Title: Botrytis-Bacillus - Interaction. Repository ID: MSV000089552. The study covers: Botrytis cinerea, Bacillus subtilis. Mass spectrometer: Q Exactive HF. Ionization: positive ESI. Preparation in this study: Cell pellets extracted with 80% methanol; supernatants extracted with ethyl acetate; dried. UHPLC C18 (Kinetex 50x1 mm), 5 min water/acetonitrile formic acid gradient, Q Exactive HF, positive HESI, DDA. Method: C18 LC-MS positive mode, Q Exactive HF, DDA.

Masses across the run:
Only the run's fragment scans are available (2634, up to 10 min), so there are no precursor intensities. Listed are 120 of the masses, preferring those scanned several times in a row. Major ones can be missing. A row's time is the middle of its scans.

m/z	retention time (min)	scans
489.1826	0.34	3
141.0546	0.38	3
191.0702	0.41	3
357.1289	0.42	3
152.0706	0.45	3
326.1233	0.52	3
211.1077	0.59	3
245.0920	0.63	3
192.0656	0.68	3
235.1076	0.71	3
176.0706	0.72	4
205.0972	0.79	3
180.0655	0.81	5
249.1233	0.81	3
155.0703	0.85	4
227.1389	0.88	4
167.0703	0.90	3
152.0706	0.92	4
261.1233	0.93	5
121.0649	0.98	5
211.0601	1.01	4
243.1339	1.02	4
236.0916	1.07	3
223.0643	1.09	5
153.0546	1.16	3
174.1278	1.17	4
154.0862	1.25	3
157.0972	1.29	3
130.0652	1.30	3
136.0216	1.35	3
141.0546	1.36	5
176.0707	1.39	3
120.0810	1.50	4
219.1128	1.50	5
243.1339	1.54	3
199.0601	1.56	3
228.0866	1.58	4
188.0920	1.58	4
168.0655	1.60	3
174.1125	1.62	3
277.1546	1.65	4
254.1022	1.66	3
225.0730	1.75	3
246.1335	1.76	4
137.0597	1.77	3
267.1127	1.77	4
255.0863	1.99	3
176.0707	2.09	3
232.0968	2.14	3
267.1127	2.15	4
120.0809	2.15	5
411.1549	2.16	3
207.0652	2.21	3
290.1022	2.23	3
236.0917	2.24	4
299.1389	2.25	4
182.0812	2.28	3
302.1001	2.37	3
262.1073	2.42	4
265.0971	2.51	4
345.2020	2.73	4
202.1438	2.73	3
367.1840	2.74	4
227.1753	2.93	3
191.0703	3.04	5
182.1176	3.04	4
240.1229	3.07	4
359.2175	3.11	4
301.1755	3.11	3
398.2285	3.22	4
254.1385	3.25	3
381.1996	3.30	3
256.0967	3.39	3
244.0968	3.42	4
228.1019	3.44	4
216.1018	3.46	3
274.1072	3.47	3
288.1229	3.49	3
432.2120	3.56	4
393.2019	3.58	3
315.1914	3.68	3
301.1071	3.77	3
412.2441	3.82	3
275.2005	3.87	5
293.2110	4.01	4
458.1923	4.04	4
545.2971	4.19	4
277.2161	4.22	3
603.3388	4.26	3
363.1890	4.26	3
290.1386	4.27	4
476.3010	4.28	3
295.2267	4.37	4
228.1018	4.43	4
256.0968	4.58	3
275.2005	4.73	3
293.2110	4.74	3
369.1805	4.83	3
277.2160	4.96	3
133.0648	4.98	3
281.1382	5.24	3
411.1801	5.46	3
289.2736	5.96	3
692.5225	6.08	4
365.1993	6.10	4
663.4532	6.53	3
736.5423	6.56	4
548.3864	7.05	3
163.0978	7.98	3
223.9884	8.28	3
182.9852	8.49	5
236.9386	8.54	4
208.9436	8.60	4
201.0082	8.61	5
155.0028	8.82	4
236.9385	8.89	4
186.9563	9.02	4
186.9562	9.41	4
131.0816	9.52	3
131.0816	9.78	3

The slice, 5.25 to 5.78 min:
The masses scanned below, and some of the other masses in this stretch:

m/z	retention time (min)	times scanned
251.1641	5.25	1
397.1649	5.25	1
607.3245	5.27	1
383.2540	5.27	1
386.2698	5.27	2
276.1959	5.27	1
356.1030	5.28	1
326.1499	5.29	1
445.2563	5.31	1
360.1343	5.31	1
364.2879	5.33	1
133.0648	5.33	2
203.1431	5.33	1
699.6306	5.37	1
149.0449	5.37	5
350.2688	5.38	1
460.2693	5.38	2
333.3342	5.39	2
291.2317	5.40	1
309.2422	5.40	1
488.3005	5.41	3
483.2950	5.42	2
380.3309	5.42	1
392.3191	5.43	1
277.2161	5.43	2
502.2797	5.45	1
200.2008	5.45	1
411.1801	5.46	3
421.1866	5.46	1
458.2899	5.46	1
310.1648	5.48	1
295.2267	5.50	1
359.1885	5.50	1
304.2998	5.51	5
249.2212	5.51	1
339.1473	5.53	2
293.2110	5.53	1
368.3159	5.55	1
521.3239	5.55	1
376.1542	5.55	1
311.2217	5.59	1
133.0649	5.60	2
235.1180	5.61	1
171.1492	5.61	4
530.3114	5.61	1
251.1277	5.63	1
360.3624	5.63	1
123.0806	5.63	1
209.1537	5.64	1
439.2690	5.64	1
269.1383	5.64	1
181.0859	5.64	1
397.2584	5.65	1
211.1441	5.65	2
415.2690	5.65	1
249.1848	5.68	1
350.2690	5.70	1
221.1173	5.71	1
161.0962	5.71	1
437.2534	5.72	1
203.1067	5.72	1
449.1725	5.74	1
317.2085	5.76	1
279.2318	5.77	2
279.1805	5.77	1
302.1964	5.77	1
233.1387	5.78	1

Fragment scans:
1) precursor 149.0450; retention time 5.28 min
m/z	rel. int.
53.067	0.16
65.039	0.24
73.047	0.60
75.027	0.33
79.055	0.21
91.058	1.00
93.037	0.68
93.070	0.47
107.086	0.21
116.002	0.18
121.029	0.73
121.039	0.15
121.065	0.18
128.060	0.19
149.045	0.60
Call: Fragments with one fitting formula: 79.055 C6H7+.

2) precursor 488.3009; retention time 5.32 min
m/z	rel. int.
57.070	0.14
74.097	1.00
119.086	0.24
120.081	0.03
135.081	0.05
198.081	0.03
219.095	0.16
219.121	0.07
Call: Best ion formula, uncertain: C28H42NO6+. A better scan would help confirm this.
Peak assignments: 135.081 = C9H11O+ | 119.086 = C9H11+ | 74.097 = C4H12N+ | 57.070 = C4H9+

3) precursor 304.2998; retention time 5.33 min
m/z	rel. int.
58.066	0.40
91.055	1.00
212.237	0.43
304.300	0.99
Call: [M]+ of C21H38N: Benzododecinium, CCCCCCCCCCCC[N+](C)(C)Cc1ccccc1, or an isomer much like it. Class: Benzene and substituted derivatives.
Peak assignments: 304.300 = C21H38N+ precursor | 212.237 = C14H30N+ (C7H8 lost) | 91.055 = C7H7+ | 58.066 = C3H8N+

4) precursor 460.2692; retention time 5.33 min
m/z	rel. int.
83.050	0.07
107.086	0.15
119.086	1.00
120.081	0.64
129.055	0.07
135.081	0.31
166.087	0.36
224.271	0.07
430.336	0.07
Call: Ion formula C26H38NO6+; adduct and structure open.
Peak assignments: 166.087 = C9H12NO2+ | 135.081 = C9H11O+ | 129.055 = C6H9O3+ | 120.081 = C8H10N+ | 119.086 = C9H11+ | 107.086 = C8H11+ | 83.050 = C5H7O+

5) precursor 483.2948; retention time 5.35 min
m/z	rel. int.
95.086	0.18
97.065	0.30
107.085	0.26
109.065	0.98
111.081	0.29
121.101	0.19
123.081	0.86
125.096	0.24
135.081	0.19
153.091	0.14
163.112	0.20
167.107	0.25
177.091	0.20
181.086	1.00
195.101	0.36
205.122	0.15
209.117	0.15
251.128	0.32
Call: Ion formula C26H43O8+; adduct and structure open.
Peak assignments: 251.128 = C14H19O4+ | 209.117 = C12H17O3+ | 205.122 = C13H17O2+ | 195.101 = C11H15O3+ | 181.086 = C10H13O3+ | 177.091 = C11H13O2+ | 167.107 = C10H15O2+ | 163.112 = C11H15O+ | 153.091 = C9H13O2+ | 135.081 = C9H11O+ | 125.096 = C8H13O+ | 123.081 = C8H11O+ | 121.101 = C9H13+ | 111.081 = C7H11O+ | 109.065 = C7H9O+ | 107.085 = C8H11+ | 97.065 = C6H9O+ | 95.086 = C7H11+

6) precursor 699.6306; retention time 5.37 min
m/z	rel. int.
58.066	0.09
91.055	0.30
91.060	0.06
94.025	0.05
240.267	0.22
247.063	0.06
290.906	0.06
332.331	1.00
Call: Fragments with one fitting formula: 91.055 C7H7+, 58.066 C3H8N+.

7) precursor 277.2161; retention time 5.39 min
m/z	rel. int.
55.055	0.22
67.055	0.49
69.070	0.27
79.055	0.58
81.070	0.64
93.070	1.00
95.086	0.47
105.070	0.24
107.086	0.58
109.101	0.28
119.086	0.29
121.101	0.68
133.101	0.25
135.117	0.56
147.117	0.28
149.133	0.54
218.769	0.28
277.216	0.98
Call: Ion formula C18H29O2+; adduct and structure open.
Peak assignments: 277.216 = C18H29O2+ precursor | 149.133 = C11H17+ (C7H12O2 lost) | 147.117 = C11H15+ (C7H14O2 lost) | 135.117 = C10H15+ (C8H14O2 lost) | 133.101 = C10H13+ (C8H16O2 lost) | 121.101 = C9H13+ (C9H16O2 lost) | 119.086 = C9H11+ (C9H18O2 lost) | 109.101 = C8H13+ (C10H16O2 lost) | 107.086 = C8H11+ (C10H18O2 lost) | 105.070 = C8H9+ (C10H20O2 lost) | 95.086 = C7H11+ (C11H18O2 lost) | 93.070 = C7H9+ (C11H20O2 lost) | 81.070 = C6H9+ (C12H20O2 lost) | 79.055 = C6H7+ (C12H22O2 lost) | 69.070 = C5H9+ | 67.055 = C5H7+ | 55.055 = C4H7+

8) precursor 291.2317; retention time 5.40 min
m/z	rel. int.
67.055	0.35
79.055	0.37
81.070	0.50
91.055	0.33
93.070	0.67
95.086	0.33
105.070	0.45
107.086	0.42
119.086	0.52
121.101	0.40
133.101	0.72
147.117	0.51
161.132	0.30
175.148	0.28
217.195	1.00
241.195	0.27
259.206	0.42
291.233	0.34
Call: Ion formula C19H31O2+; adduct and structure open.
Peak assignments: 291.233 = C19H31O2+ precursor | 259.206 = C18H27O+ (CH4O lost) | 241.195 = C18H25+ | 217.195 = C16H25+ (C3H6O2 lost) | 175.148 = C13H19+ (C6H12O2 lost) | 161.132 = C12H17+ (C7H14O2 lost) | 147.117 = C11H15+ (C8H16O2 lost) | 133.101 = C10H13+ (C9H18O2 lost) | 121.101 = C9H13+ (C10H18O2 lost) | 119.086 = C9H11+ (C10H20O2 lost) | 107.086 = C8H11+ (C11H20O2 lost) | 105.070 = C8H9+ (C11H22O2 lost) | 95.086 = C7H11+ (C12H20O2 lost) | 93.070 = C7H9+ (C12H22O2 lost) | 91.055 = C7H7+ | 81.070 = C6H9+ | 79.055 = C6H7+ | 67.055 = C5H7+

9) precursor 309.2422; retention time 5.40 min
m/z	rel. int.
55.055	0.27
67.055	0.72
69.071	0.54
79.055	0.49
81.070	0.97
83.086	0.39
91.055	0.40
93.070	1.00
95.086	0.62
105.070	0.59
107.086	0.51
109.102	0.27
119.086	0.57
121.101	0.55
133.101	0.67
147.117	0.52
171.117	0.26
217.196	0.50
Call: Ion formula C19H33O3+; adduct and structure open.
Peak assignments: 217.196 = C16H25+ (C3H8O3 lost) | 147.117 = C11H15+ (C8H18O3 lost) | 133.101 = C10H13+ (C9H20O3 lost) | 121.101 = C9H13+ (C10H20O3 lost) | 119.086 = C9H11+ (C10H22O3 lost) | 109.102 = C8H13+ | 107.086 = C8H11+ | 105.070 = C8H9+ | 95.086 = C7H11+ | 93.070 = C7H9+ | 91.055 = C7H7+ | 83.086 = C6H11+ | 81.070 = C6H9+ | 79.055 = C6H7+ | 69.071 = C5H9+ | 67.055 = C5H7+ | 55.055 = C4H7+

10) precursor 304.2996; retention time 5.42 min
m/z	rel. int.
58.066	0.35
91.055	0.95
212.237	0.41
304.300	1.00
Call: [M]+ of C21H38N: Benzododecinium, CCCCCCCCCCCC[N+](C)(C)Cc1ccccc1, or an isomer much like it. Class: Benzene and substituted derivatives.
Peak assignments: 304.300 = C21H38N+ precursor | 212.237 = C14H30N+ (C7H8 lost) | 91.055 = C7H7+ | 58.066 = C3H8N+

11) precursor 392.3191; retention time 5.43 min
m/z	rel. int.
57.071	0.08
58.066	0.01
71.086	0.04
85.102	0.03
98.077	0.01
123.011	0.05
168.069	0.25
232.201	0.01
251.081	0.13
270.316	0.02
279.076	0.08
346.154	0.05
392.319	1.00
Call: Ion formula C21H46NO3S+; adduct and structure open. Class: Organic sulfonic acids and derivatives.
Peak assignments: 392.319 = C21H46NO3S+ precursor | 270.316 = C18H40N+ (C3H6O3S lost) | 168.069 = C5H14NO3S+ | 123.011 = C3H7O3S+ | 85.102 = C6H13+ | 71.086 = C5H11+ | 58.066 = C3H8N+ | 57.071 = C4H9+

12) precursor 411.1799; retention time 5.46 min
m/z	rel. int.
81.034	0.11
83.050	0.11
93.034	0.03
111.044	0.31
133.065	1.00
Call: Best ion formula, uncertain: C24H27O6+.
Peak assignments: 133.065 = C9H9O+ | 111.044 = C6H7O2+ | 83.050 = C5H7O+ | 81.034 = C5H5O+

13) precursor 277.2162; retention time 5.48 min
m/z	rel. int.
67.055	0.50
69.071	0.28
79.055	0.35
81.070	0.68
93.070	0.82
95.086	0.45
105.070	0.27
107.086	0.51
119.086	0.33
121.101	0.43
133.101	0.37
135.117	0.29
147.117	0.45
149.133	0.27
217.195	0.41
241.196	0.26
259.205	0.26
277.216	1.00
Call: Ion formula C18H29O2+; adduct and structure open.
Peak assignments: 277.216 = C18H29O2+ precursor | 259.205 = C18H27O+ (H2O lost) | 241.196 = C18H25+ (2 H2O lost) | 217.195 = C16H25+ (C2H4O2 lost) | 149.133 = C11H17+ (C7H12O2 lost) | 147.117 = C11H15+ (C7H14O2 lost) | 135.117 = C10H15+ (C8H14O2 lost) | 133.101 = C10H13+ (C8H16O2 lost) | 121.101 = C9H13+ (C9H16O2 lost) | 119.086 = C9H11+ (C9H18O2 lost) | 107.086 = C8H11+ (C10H18O2 lost) | 105.070 = C8H9+ (C10H20O2 lost) | 95.086 = C7H11+ (C11H18O2 lost) | 93.070 = C7H9+ (C11H20O2 lost) | 81.070 = C6H9+ (C12H20O2 lost) | 79.055 = C6H7+ (C12H22O2 lost) | 69.071 = C5H9+ | 67.055 = C5H7+

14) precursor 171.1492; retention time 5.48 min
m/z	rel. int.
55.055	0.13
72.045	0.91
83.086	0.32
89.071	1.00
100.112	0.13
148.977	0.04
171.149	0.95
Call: Likely formula C9H18N2O ([M+H]+, ion C9H19N2O+).
Structure candidates for C9H18N2O [M+H]+, most likely first: 0.28 3-Cyclohexyl-1,1-dimethylurea, CN(C)C(=O)NC1CCCCC1 | 0.72 something else
Peak assignments: 171.149 = C9H19N2O+ precursor | 100.112 = C6H14N+ (C3H5NO lost) | 89.071 = C3H9N2O+ (C6H10 lost) | 83.086 = C6H11+ (C3H8N2O lost) | 72.045 = C3H6NO+ (C6H13N lost) | 55.055 = C4H7+ (C5H12N2O lost)

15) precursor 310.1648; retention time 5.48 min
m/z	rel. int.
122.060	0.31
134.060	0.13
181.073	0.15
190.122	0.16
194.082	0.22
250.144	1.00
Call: Ion formula C16H24NO5+; adduct and structure open.
Peak assignments: 250.144 = C14H20NO3+ (C2H4O2 lost) | 194.082 = C10H12NO3+ (C6H12O2 lost) | 190.122 = C12H16NO+ (C4H8O4 lost) | 181.073 = C9H11NO3+• | 134.060 = C8H8NO+ (C8H16O4 lost) | 122.060 = C7H8NO+ (C9H16O4 lost)

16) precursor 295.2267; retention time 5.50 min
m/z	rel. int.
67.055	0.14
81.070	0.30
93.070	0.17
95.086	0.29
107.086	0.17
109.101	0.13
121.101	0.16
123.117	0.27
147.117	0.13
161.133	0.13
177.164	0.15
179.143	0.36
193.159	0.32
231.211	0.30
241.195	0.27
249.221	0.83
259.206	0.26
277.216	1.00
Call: Likely formula C18H30O3 ([M+H]+, ion C18H31O3+).
Structure candidates for C18H30O3 [M+H]+, most likely first: 0.08 13-(3-oxocyclopenten-1-yl)tridecanoic acid, O=C(O)CCCCCCCCCCCCC1=CC(=O)CC1 | 0.04 CCCCCC1=C(CCCCCCCC(=O)O)CCC1=O (in silico) | 0.04 8-((1R,5S)-2-oxo-5-pentylcyclopent-3-en-1-yl)octanoic acid, CCCCCC1C=CC(=O)C1CCCCCCCC(=O)O | 0.84 something else
Peak assignments: 277.216 = C18H29O2+ (H2O lost) | 259.206 = C18H27O+ (2 H2O lost) | 249.221 = C17H29O+ (CH2O2 lost) | 241.195 = C18H25+ (3 H2O lost) | 231.211 = C17H27+ (CH2O2 + H2O lost) | 193.159 = C13H21O+ (C5H10O2 lost) | 179.143 = C12H19O+ (C6H12O2 lost) | 177.164 = C13H21+ (C5H10O3 lost) | 161.133 = C12H17+ (C6H14O3 lost) | 147.117 = C11H15+ (C7H16O3 lost) | 123.117 = C9H15+ (C9H16O3 lost) | 121.101 = C9H13+ (C9H18O3 lost) | 109.101 = C8H13+ (C10H18O3 lost) | 107.086 = C8H11+ (C10H20O3 lost) | 95.086 = C7H11+ | 93.070 = C7H9+ | 81.070 = C6H9+ | 67.055 = C5H7+

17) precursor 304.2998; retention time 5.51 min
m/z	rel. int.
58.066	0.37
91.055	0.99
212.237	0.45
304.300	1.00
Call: [M]+ of C21H38N: Benzododecinium, CCCCCCCCCCCC[N+](C)(C)Cc1ccccc1, or an isomer much like it. Class: Benzene and substituted derivatives.
Peak assignments: 304.300 = C21H38N+ precursor | 212.237 = C14H30N+ (C7H8 lost) | 91.055 = C7H7+ | 58.066 = C3H8N+

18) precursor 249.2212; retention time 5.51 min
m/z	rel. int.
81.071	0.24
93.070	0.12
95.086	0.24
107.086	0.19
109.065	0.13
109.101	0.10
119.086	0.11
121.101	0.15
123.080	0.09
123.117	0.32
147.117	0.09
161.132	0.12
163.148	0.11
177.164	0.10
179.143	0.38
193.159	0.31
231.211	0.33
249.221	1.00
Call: Ion formula C17H29O+; adduct and structure open.
Peak assignments: 249.221 = C17H29O+ precursor | 231.211 = C17H27+ (H2O lost) | 193.159 = C13H21O+ (C4H8 lost) | 179.143 = C12H19O+ (C5H10 lost) | 177.164 = C13H21+ (C4H8O lost) | 163.148 = C12H19+ (C5H10O lost) | 161.132 = C12H17+ (C5H12O lost) | 147.117 = C11H15+ (C6H14O lost) | 123.117 = C9H15+ (C8H14O lost) | 123.080 = C8H11O+ (C9H18 lost) | 121.101 = C9H13+ (C8H16O lost) | 119.086 = C9H11+ (C8H18O lost) | 109.101 = C8H13+ (C9H16O lost) | 109.065 = C7H9O+ (C10H20 lost) | 107.086 = C8H11+ (C9H18O lost) | 95.086 = C7H11+ (C10H18O lost) | 93.070 = C7H9+ (C10H20O lost) | 81.071 = C6H9+ (C11H20O lost)

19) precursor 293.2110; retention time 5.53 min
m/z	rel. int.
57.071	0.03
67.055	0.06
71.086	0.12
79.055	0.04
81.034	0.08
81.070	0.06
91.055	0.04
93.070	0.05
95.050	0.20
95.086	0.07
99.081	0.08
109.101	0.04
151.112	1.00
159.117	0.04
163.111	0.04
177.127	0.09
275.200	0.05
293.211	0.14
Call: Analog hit: FA 18:3;O | [M+H]+ | delta -2.0157 | -H2. Ion C18H29O3+, neutral C18H28O3. The scaffold is a hypothesis.
Peak assignments: 293.211 = C18H29O3+ precursor | 177.127 = C12H17O+ (C6H12O2 lost) | 163.111 = C11H15O+ (C7H14O2 lost) | 159.117 = C12H15+ (C6H14O3 lost) | 151.112 = C10H15O+ (C8H14O2 lost) | 109.101 = C8H13+ (C10H16O3 lost) | 99.081 = C6H11O+ (C12H18O2 lost) | 95.086 = C7H11+ (C11H18O3 lost) | 95.050 = C6H7O+ (C12H22O2 lost) | 93.070 = C7H9+ | 91.055 = C7H7+ | 81.070 = C6H9+ | 81.034 = C5H5O+ | 79.055 = C6H7+ | 71.086 = C5H11+ | 67.055 = C5H7+ | 57.071 = C4H9+

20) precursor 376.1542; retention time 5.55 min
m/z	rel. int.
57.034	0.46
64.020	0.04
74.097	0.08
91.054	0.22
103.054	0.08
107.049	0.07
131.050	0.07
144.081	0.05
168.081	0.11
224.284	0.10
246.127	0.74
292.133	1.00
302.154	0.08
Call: Fragments with one fitting formula: 91.054 C7H7+, 74.097 C4H12N+.

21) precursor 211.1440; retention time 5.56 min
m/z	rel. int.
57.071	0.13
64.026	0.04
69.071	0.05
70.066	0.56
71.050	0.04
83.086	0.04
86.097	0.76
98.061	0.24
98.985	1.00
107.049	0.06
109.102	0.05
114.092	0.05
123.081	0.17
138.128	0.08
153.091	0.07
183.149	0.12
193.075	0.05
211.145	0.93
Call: Ion formula C11H19N2O2+; adduct and structure open. Class: Carboxylic acids and derivatives.
Peak assignments: 211.145 = C11H19N2O2+ precursor | 183.149 = C10H19N2O+ (CO lost) | 153.091 = C9H13O2+ (C2H6N2 lost) | 138.128 = C9H16N+ (C2H3NO2 lost) | 123.081 = C8H11O+ (C3H8N2O lost) | 114.092 = C6H12NO+ (C5H7NO lost) | 109.102 = C8H13+ (C3H6N2O2 lost) | 107.049 = C7H7O+ (C4H12N2O lost) | 98.061 = C5H8NO+ (C6H11NO lost) | 86.097 = C5H12N+ (C6H7NO2 lost) | 83.086 = C6H11+ (C5H8N2O2 lost) | 70.066 = C4H8N+ (C7H11NO2 lost) | 69.071 = C5H9+ (C6H10N2O2 lost) | 57.071 = C4H9+ (C7H10N2O2 lost)

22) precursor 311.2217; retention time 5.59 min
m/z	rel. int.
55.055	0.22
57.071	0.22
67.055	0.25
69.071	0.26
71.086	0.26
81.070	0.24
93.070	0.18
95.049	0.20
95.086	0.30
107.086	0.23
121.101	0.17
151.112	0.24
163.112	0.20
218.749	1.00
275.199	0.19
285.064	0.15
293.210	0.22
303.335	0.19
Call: Ion formula C18H31O4+; adduct and structure open.
Peak assignments: 163.112 = C11H15O+ (C7H16O3 lost) | 151.112 = C10H15O+ (C8H16O3 lost) | 121.101 = C9H13+ (C9H18O4 lost) | 107.086 = C8H11+ | 95.086 = C7H11+ | 95.049 = C6H7O+ | 93.070 = C7H9+ | 81.070 = C6H9+ | 71.086 = C5H11+ | 69.071 = C5H9+ | 67.055 = C5H7+ | 57.071 = C4H9+ | 55.055 = C4H7+

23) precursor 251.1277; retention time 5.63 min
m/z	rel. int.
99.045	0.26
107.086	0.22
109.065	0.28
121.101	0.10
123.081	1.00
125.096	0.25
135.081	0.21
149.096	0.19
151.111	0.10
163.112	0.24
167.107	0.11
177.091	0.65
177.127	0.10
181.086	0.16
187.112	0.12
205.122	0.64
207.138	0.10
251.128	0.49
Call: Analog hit: 1,2-Dihydro-alpha-santonin | CC1=C2C3OC(=O)C(C)C3CCC2(C)CCC1=O | [M+H]+ | delta +1.9793 | +O -CH2. So [M+H]+ of C14H18O4. Treat the relationship as a lead only.
Peak assignments: 251.128 = C14H19O4+ precursor | 207.138 = C13H19O2+ (CO2 lost) | 205.122 = C13H17O2+ (CH2O2 lost) | 187.112 = C13H15O+ (CH2O2 + H2O lost) | 177.091 = C11H13O2+ (C3H6O2 lost) | 167.107 = C10H15O2+ (C4H4O2 lost) | 163.112 = C11H15O+ (C3H4O3 lost) | 151.111 = C10H15O+ (C4H4O3 lost) | 149.096 = C10H13O+ (C4H6O3 lost) | 135.081 = C9H11O+ (C5H8O3 lost) | 123.081 = C8H11O+ (C6H8O3 lost) | 121.101 = C9H13+ (C5H6O4 lost) | 109.065 = C7H9O+ (C7H10O3 lost) | 107.086 = C8H11+ (C6H8O4 lost) | 99.045 = C5H7O2+ (C9H12O2 lost)

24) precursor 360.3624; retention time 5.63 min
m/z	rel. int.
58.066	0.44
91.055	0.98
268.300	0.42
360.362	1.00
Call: [M]+ of C25H46N: Cetalkonium, CCCCCCCCCCCCCCCC[N+](C)(C)Cc1ccccc1, or an isomer much like it. Class: Benzene and substituted derivatives.
Peak assignments: 360.362 = C25H46N+ precursor | 268.300 = C18H38N+ (C7H8 lost) | 91.055 = C7H7+ | 58.066 = C3H8N+

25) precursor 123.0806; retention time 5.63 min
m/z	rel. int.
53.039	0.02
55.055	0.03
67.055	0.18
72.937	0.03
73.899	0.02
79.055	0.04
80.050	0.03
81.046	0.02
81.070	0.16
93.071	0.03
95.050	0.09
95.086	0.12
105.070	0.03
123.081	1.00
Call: Ion formula C8H11O+; adduct and structure open.
Peak assignments: 123.081 = C8H11O+ precursor | 105.070 = C8H9+ (H2O lost) | 95.086 = C7H11+ (CO lost) | 95.050 = C6H7O+ (C2H4 lost) | 93.071 = C7H9+ (CH2O lost) | 81.070 = C6H9+ (C2H2O lost) | 79.055 = C6H7+ (C2H4O lost) | 67.055 = C5H7+ (C3H4O lost) | 55.055 = C4H7+ (C4H4O lost) | 53.039 = C4H5+ (C4H6O lost)

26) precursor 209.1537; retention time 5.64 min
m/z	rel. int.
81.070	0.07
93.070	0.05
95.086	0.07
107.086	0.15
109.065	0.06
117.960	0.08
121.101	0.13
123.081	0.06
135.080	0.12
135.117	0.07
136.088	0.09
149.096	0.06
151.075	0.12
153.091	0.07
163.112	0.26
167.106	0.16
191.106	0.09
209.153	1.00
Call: Ion formula C13H21O2+; adduct and structure open.
Peak assignments: 209.153 = C13H21O2+ precursor | 167.106 = C10H15O2+ (C3H6 lost) | 163.112 = C11H15O+ (C2H6O lost) | 153.091 = C9H13O2+ (C4H8 lost) | 151.075 = C9H11O2+ (C4H10 lost) | 149.096 = C10H13O+ (C3H8O lost) | 136.088 = C9H12O+• | 135.117 = C10H15+ (C3H6O2 lost) | 135.080 = C9H11O+ (C4H10O lost) | 123.081 = C8H11O+ (C5H10O lost) | 121.101 = C9H13+ (C4H8O2 lost) | 109.065 = C7H9O+ (C6H12O lost) | 107.086 = C8H11+ (C5H10O2 lost) | 95.086 = C7H11+ (C6H10O2 lost) | 93.070 = C7H9+ (C6H12O2 lost) | 81.070 = C6H9+ (C7H12O2 lost)

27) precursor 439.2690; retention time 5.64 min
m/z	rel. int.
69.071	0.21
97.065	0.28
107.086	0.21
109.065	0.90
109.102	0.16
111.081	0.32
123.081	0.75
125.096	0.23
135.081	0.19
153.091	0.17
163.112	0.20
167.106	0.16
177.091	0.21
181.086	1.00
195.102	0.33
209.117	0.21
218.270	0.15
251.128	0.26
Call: Ion formula C24H39O7+; adduct and structure open.
Peak assignments: 251.128 = C14H19O4+ (C10H20O3 lost) | 209.117 = C12H17O3+ | 195.102 = C11H15O3+ | 181.086 = C10H13O3+ | 177.091 = C11H13O2+ | 167.106 = C10H15O2+ | 163.112 = C11H15O+ | 153.091 = C9H13O2+ | 135.081 = C9H11O+ | 125.096 = C8H13O+ | 123.081 = C8H11O+ | 111.081 = C7H11O+ | 109.102 = C8H13+ | 109.065 = C7H9O+ | 107.086 = C8H11+ | 97.065 = C6H9O+ | 69.071 = C5H9+

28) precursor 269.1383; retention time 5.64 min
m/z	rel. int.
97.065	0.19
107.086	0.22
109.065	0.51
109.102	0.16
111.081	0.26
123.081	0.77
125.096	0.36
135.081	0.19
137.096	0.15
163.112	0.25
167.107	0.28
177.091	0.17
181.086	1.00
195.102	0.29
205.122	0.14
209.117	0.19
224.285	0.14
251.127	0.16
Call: Likely formula C14H20O5 ([M+H]+, ion C14H21O5+).
Peak assignments: 209.117 = C12H17O3+ (C2H4O2 lost) | 205.122 = C13H17O2+ (CH2O2 + H2O lost) | 195.102 = C11H15O3+ (C3H6O2 lost) | 181.086 = C10H13O3+ (C4H8O2 lost) | 177.091 = C11H13O2+ (C3H8O3 lost) | 167.107 = C10H15O2+ (C4H6O3 lost) | 163.112 = C11H15O+ (C3H6O4 lost) | 137.096 = C9H13O+ (C5H8O4 lost) | 135.081 = C9H11O+ (C5H10O4 lost) | 125.096 = C8H13O+ (C6H8O4 lost) | 123.081 = C8H11O+ (C6H10O4 lost) | 111.081 = C7H11O+ (C7H10O4 lost) | 109.102 = C8H13+ (C6H8O5 lost) | 109.065 = C7H9O+ (C7H12O4 lost) | 107.086 = C8H11+ (C6H10O5 lost) | 97.065 = C6H9O+ (C8H12O4 lost)

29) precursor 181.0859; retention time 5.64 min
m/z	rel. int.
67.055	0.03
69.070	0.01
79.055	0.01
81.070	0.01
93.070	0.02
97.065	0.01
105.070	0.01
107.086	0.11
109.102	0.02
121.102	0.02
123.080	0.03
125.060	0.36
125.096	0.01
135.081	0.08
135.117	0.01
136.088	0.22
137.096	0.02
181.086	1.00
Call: Ion formula C10H13O3+; adduct and structure open.
Peak assignments: 181.086 = C10H13O3+ precursor | 137.096 = C9H13O+ (CO2 lost) | 136.088 = C9H12O+• | 135.081 = C9H11O+ (CH2O2 lost) | 125.060 = C7H9O2+ (C3H4O lost) | 123.080 = C8H11O+ (C2H2O2 lost) | 109.102 = C8H13+ (C2O3 lost) | 107.086 = C8H11+ (C2H2O3 lost) | 93.070 = C7H9+ (C3H4O3 lost) | 67.055 = C5H7+ (C5H6O3 lost)

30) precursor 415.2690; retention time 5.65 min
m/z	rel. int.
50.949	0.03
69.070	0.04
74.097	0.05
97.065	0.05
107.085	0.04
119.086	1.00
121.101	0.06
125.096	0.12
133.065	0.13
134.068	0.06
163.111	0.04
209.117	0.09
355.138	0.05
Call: Ion formula C22H39O7+; adduct and structure open. This ion alone may not settle the call.
Peak assignments: 209.117 = C12H17O3+ | 163.111 = C11H15O+ | 133.065 = C9H9O+ | 125.096 = C8H13O+ | 121.101 = C9H13+ | 119.086 = C9H11+ | 107.085 = C8H11+ | 97.065 = C6H9O+ | 69.070 = C5H9+

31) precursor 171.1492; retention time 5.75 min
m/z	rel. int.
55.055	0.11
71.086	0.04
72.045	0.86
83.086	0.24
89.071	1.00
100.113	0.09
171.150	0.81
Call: Likely formula C9H18N2O ([M+H]+, ion C9H19N2O+).
Structure candidates for C9H18N2O [M+H]+, most likely first: 0.28 3-Cyclohexyl-1,1-dimethylurea, CN(C)C(=O)NC1CCCCC1 | 0.72 something else
Peak assignments: 171.150 = C9H19N2O+ precursor | 100.113 = C6H14N+ (C3H5NO lost) | 89.071 = C3H9N2O+ (C6H10 lost) | 83.086 = C6H11+ (C3H8N2O lost) | 72.045 = C3H6NO+ (C6H13N lost) | 55.055 = C4H7+ (C5H12N2O lost)

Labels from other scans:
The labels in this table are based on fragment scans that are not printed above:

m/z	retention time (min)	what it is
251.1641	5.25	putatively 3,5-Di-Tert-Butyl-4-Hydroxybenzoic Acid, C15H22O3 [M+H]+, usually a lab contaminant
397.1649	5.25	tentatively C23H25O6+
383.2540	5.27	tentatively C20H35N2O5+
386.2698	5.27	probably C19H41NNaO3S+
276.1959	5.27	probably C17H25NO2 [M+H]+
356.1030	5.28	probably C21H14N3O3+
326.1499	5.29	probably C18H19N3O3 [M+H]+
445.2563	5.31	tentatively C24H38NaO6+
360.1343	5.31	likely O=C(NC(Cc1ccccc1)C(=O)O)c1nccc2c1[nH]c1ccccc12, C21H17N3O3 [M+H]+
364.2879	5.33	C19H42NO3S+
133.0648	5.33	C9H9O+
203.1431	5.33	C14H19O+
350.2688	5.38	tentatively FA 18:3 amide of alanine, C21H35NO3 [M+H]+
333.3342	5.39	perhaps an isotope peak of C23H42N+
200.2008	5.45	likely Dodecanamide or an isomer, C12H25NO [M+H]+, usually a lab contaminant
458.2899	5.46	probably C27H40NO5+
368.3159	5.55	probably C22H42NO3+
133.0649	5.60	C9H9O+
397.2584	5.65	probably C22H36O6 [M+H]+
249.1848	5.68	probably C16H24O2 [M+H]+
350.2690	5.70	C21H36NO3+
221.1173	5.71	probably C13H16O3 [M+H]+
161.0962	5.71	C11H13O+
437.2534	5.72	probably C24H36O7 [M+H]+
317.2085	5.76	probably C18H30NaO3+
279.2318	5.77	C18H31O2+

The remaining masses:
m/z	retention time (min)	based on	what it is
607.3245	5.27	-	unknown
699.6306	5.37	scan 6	unknown
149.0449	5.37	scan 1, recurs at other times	unknown (perhaps background, or a peak's tail)
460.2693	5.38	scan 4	C26H38NO6+
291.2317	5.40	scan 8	C19H31O2+
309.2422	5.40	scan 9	C19H33O3+
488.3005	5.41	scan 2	tentatively C28H42NO6+
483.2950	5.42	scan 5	C26H43O8+
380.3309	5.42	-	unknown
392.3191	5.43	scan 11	C21H46NO3S+
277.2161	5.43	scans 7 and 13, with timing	probably [M+H-H2O]+ of the molecule that gives 295.2267 (C18H30O3)
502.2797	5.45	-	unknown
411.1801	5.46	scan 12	tentatively C24H27O6+
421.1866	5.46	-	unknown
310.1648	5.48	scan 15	C16H24NO5+
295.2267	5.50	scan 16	probably C18H30O3 [M+H]+
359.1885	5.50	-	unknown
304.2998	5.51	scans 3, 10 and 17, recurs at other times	Benzododecinium or an isomer, C21H38N [M]+, usually a lab contaminant (perhaps background, or a peak's tail)
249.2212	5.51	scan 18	C17H29O+
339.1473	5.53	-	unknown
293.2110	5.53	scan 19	probably C18H28O3 [M+H]+
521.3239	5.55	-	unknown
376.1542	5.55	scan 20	unknown
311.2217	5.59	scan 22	C18H31O4+
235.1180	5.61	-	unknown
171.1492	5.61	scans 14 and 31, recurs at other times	probably C9H18N2O [M+H]+ (perhaps background, or a peak's tail)
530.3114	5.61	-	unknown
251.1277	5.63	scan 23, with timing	probably [M+H-H2O]+ of the molecule that gives 269.1383 (C14H20O5)
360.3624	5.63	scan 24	Cetalkonium or an isomer, C25H46N [M]+, usually a lab contaminant
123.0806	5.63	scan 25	C8H11O+
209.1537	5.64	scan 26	C13H21O2+
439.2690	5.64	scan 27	C24H39O7+
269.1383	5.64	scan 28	probably C14H20O5 [M+H]+
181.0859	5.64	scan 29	C10H13O3+
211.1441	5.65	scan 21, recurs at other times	C11H19N2O2+ (perhaps background, or a peak's tail)
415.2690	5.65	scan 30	probably C22H39O7+
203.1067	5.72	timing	probably [M+H-H2O]+ of the molecule that gives 221.1173 (C13H16O3)
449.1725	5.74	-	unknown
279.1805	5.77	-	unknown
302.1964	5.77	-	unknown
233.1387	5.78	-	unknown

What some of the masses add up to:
- At 5.50 min, 2 masses probably come from one molecule, C18H30O3: 295.2267 [M+H]+ and 277.2161 [M+H-H2O]+.
- At 5.64 min, 2 masses probably come from one molecule, C14H20O5: 269.1383 [M+H]+ and 251.1277 [M+H-H2O]+.
- At 5.71 min, 2 masses probably come from one molecule, C13H16O3: 221.1173 [M+H]+ and 203.1067 [M+H-H2O]+.